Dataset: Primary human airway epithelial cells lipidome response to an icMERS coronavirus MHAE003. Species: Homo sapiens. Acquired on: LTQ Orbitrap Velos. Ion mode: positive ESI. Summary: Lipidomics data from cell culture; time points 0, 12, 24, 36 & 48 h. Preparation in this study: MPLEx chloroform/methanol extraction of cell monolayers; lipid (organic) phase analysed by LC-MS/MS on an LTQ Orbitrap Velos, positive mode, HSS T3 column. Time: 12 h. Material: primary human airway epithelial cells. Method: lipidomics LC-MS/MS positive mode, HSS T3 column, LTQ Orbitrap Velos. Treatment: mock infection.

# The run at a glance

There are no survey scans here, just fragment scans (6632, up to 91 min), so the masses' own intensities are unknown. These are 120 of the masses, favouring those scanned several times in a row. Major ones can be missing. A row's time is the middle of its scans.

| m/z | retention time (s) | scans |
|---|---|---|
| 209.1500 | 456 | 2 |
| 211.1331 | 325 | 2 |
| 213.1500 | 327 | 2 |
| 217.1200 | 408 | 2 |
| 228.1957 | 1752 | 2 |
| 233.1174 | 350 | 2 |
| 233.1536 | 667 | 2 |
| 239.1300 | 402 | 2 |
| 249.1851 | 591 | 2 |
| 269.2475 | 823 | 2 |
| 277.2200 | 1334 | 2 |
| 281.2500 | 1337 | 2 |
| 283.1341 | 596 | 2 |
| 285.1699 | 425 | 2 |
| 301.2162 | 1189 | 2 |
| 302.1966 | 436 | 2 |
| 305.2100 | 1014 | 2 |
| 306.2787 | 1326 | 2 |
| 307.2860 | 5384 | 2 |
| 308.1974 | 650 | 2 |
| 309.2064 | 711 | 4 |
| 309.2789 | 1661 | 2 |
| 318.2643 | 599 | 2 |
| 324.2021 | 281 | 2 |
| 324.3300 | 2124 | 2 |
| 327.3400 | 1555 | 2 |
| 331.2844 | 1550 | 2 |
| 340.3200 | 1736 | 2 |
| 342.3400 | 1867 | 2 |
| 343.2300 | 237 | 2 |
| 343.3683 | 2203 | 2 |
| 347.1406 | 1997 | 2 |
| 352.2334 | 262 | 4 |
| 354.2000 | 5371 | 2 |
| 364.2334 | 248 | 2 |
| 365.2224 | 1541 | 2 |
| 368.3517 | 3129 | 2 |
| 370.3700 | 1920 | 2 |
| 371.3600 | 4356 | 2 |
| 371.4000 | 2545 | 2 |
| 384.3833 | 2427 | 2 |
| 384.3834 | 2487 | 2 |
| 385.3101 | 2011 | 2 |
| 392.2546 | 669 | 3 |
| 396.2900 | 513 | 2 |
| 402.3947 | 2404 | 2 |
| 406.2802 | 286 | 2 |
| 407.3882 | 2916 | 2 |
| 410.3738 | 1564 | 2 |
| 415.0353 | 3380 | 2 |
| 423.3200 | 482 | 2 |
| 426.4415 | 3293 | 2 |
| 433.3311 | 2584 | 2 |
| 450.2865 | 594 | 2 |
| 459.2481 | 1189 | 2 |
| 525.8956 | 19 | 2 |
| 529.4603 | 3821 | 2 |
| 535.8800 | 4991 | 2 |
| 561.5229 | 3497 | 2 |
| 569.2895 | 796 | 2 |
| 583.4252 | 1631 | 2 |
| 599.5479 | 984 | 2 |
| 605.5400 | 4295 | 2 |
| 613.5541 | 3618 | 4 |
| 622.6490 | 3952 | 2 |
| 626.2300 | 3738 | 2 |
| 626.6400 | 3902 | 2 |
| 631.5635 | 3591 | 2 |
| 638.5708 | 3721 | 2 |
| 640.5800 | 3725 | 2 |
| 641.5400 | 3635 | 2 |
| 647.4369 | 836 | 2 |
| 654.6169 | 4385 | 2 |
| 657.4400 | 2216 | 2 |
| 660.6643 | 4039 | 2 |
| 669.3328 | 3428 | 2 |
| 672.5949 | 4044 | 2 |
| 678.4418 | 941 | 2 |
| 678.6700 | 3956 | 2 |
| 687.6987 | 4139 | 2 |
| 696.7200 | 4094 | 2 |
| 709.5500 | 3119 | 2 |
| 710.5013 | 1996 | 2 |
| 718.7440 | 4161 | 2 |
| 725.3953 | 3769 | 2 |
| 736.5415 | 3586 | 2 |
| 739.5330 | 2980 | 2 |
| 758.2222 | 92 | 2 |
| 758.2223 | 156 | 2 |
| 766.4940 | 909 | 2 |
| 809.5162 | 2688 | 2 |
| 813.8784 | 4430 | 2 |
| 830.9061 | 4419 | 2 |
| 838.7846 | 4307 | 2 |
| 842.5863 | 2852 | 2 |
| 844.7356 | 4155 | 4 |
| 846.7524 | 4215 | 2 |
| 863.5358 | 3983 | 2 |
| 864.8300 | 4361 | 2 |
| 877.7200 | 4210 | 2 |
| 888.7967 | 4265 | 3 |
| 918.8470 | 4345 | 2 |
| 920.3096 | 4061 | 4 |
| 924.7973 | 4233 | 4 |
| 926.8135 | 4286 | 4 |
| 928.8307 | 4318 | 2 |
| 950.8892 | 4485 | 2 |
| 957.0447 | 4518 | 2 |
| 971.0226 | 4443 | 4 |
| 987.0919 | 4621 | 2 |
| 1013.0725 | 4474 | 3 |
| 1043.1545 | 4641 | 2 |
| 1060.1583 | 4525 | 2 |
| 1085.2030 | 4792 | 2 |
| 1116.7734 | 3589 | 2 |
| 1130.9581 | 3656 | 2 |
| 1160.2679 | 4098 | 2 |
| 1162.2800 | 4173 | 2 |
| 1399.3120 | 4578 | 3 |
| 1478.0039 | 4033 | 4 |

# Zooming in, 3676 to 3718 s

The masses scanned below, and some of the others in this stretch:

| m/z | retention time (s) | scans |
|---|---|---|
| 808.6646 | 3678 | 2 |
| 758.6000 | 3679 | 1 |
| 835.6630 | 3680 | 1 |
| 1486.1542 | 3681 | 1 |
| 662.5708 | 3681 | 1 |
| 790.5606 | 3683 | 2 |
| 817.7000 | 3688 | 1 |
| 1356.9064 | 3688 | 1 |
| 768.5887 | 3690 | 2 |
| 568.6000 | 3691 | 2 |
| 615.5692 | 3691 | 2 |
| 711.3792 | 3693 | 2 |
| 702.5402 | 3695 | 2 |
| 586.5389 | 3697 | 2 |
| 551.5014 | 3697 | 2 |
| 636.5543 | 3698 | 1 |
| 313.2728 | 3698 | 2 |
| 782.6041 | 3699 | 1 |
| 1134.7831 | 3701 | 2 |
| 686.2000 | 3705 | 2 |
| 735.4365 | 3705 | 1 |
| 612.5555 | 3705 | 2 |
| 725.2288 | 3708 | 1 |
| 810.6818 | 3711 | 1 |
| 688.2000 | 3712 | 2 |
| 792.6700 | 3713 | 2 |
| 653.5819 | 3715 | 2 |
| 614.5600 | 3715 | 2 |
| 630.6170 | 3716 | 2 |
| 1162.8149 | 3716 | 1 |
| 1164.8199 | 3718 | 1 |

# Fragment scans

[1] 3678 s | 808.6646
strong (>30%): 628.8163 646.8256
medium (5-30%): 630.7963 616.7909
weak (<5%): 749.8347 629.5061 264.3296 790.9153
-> The ion is C48H90NO8+. This scan alone may not settle the call. Some main peaks are unassigned, so the spectrum may be mixed.

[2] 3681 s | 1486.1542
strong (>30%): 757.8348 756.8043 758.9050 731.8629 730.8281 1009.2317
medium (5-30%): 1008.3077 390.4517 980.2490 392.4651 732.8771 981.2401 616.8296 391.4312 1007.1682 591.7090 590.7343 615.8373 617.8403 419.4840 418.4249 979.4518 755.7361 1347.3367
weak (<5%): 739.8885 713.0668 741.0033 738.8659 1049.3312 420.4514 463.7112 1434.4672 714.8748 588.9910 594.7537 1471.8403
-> Best ion formula, uncertain: C82H164N2NaO14P2+. Another ion of the same compound would help confirm this. Some main peaks are unassigned, so the spectrum may be mixed.

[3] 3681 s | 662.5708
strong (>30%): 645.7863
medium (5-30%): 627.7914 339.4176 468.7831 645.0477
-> Reads as inorganic or metal-containing ion. Confidence 0.80.

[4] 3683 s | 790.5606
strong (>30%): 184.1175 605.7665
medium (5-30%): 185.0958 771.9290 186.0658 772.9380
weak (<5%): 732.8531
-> The ion is C42H81NO10P+. This scan alone may not settle the call. Some main peaks are unassigned, so the spectrum may be mixed.

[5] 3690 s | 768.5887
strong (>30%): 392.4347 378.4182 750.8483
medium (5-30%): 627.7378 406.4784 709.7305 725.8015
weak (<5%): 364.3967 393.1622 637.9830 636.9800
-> The ion is C44H83NO7P+. This scan alone may not settle the call.

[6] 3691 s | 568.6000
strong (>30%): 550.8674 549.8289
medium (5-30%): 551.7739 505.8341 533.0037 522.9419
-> Best ion formula, uncertain: C37H78NO2+. This scan alone may not settle the call.

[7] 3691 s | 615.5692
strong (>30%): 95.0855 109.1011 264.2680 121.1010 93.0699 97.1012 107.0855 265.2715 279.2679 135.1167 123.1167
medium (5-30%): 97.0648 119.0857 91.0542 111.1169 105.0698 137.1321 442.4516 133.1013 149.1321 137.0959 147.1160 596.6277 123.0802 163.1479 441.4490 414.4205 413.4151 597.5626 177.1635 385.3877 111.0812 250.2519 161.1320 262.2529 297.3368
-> Small ions: 163.1479 C12H19+, 161.1320 C12H17+, 149.1321 C11H17+, 137.1321 C10H17+, 135.1167 C10H15+, 133.1013 C10H13+, 123.1167 C9H15+, 121.1010 C9H13+, 119.0857 C9H11+, 111.1169 C8H15+, 111.0812 C7H11O+, 109.1011 C8H13+, 107.0855 C8H11+, 105.0698 C8H9+, 97.1012 C7H13+, 95.0855 C7H11+, 93.0699 C7H9+, 91.0542 C7H7+. Often a marker: 91.0542 (benzyl or tropylium); isomers are possible. Formula candidates: C36H75N2O5+, score 0.11.

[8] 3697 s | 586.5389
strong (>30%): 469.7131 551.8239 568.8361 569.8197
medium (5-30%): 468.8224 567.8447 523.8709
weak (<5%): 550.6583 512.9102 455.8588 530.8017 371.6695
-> Best ion formula, uncertain: C35H72NO5+. This scan alone may not settle the call. Some main peaks are unassigned, so the spectrum may be mixed.

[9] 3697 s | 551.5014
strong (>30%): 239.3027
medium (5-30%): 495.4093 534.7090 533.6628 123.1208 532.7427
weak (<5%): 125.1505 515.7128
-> The ion is C35H67O4+. This scan alone may not settle the call.

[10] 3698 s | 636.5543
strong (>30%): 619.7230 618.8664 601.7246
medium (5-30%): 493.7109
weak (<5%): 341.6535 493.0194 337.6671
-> Reads as inorganic or metal-containing ion. Confidence 0.80.

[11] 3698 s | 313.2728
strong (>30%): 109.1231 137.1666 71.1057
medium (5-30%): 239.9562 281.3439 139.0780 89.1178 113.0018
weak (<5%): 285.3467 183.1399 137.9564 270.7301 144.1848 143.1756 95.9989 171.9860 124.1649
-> Best ion formula, uncertain: C19H37O3+. This scan alone may not settle the call. Some main peaks are unassigned, so the spectrum may be mixed.

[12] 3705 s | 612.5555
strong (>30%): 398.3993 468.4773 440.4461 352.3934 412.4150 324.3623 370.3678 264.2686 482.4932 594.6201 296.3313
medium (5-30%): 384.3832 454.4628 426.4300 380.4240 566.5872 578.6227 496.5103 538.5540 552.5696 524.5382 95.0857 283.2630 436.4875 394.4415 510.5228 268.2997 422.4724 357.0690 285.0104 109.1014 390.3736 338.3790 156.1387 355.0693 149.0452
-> The ion is C37H74NO5+. Confidence 1.00.
Peaks: 95.0857 C7H11+; 109.1014 C8H13+; 149.0452 C5H9O5+; 156.1387 C9H18NO+; 264.2686 C18H34N+; 268.2997 C18H38N+; 283.2630 C18H35O2+; 296.3313 C20H42N+; 324.3623 C22H46N+; 338.3790 C23H48N+; 352.3934 C24H50N+; 370.3678 C23H48NO2+; 380.4240 C26H54N+; 384.3832 C24H50NO2+; 394.4415 C27H56N+; 398.3993 C25H52NO2+; 412.4150 C26H54NO2+; 422.4724 C29H60N+ loss of C8H14O5; 426.4300 C27H56NO2+ loss of C10H18O3; 436.4875 C30H62N+ loss of C7H12O5; 440.4461 C28H58NO2+ loss of C9H16O3; 454.4628 C29H60NO2+ loss of C8H14O3; 468.4773 C30H62NO2+ loss of C7H12O3; 482.4932 C31H64NO2+ loss of C6H10O3; 496.5103 C32H66NO2+ loss of C5H8O3; 510.5228 C33H68NO2+ loss of C4H6O3; 524.5382 C34H70NO2+ loss of C3H4O3; 538.5540 C35H72NO2+ loss of C2H2O3

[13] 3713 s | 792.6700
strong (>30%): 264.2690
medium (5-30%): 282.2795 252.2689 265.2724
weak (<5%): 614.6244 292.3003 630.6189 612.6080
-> Probably HexCer 42:2;O2, C48H91NO8, as [M+H-H2O]+. Confidence 0.82.
Peaks: 252.2689 C17H34N+; 264.2690 C18H34N+; 282.2795 C18H36NO+; 292.3003 C20H38N+; 614.6244 C42H80NO+ loss of C6H10O6

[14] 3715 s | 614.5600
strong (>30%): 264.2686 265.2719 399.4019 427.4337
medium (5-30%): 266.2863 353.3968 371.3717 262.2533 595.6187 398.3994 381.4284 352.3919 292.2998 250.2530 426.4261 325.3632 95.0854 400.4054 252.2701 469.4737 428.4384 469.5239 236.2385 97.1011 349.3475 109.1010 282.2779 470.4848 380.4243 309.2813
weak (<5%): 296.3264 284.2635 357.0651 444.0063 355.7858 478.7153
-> Small ions: 109.1010 C8H13+, 97.1011 C7H13+, 95.0854 C7H11+.

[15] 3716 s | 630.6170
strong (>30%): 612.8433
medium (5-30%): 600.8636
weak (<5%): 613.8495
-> The ion is C42H80NO2+. This scan alone may not settle the call. Some main peaks are unassigned, so the spectrum may be mixed.

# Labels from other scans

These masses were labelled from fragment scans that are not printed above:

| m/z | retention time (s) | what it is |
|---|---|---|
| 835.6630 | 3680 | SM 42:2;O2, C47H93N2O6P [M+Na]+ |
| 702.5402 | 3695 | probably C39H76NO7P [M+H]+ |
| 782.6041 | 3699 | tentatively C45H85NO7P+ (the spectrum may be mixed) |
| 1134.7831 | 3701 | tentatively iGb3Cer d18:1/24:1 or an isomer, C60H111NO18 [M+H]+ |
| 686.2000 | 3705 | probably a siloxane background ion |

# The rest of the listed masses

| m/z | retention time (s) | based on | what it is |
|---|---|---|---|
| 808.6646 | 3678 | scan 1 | probably C48H90NO8+ (the spectrum may be mixed) |
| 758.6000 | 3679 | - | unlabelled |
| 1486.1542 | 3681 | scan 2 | tentatively C82H164N2NaO14P2+ (the spectrum may be mixed) |
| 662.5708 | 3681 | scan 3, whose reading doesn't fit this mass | unlabelled |
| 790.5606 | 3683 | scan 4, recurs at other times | probably C42H81NO10P+ (the spectrum may be mixed) (perhaps background, or a peak's tail) |
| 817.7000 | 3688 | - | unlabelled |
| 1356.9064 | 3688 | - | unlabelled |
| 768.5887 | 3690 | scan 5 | probably C44H83NO7P+ |
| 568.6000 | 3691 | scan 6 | tentatively C37H78NO2+ |
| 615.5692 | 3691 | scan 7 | unlabelled |
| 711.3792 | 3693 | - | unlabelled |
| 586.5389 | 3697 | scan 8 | tentatively C35H72NO5+ (the spectrum may be mixed) |
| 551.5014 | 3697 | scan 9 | probably C35H67O4+ |
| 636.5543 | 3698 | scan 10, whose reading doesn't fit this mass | unlabelled |
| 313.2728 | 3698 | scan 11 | tentatively C19H37O3+ (the spectrum may be mixed) |
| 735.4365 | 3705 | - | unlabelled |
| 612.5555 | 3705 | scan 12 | C37H74NO5+ |
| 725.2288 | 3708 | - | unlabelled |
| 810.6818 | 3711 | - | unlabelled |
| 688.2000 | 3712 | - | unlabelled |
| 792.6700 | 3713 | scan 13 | likely HexCer 42:2;O2, C48H91NO8 [M+H-H2O]+ |
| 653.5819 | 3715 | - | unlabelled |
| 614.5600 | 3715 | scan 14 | unlabelled |
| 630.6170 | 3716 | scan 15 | probably C42H80NO2+ (the spectrum may be mixed) |
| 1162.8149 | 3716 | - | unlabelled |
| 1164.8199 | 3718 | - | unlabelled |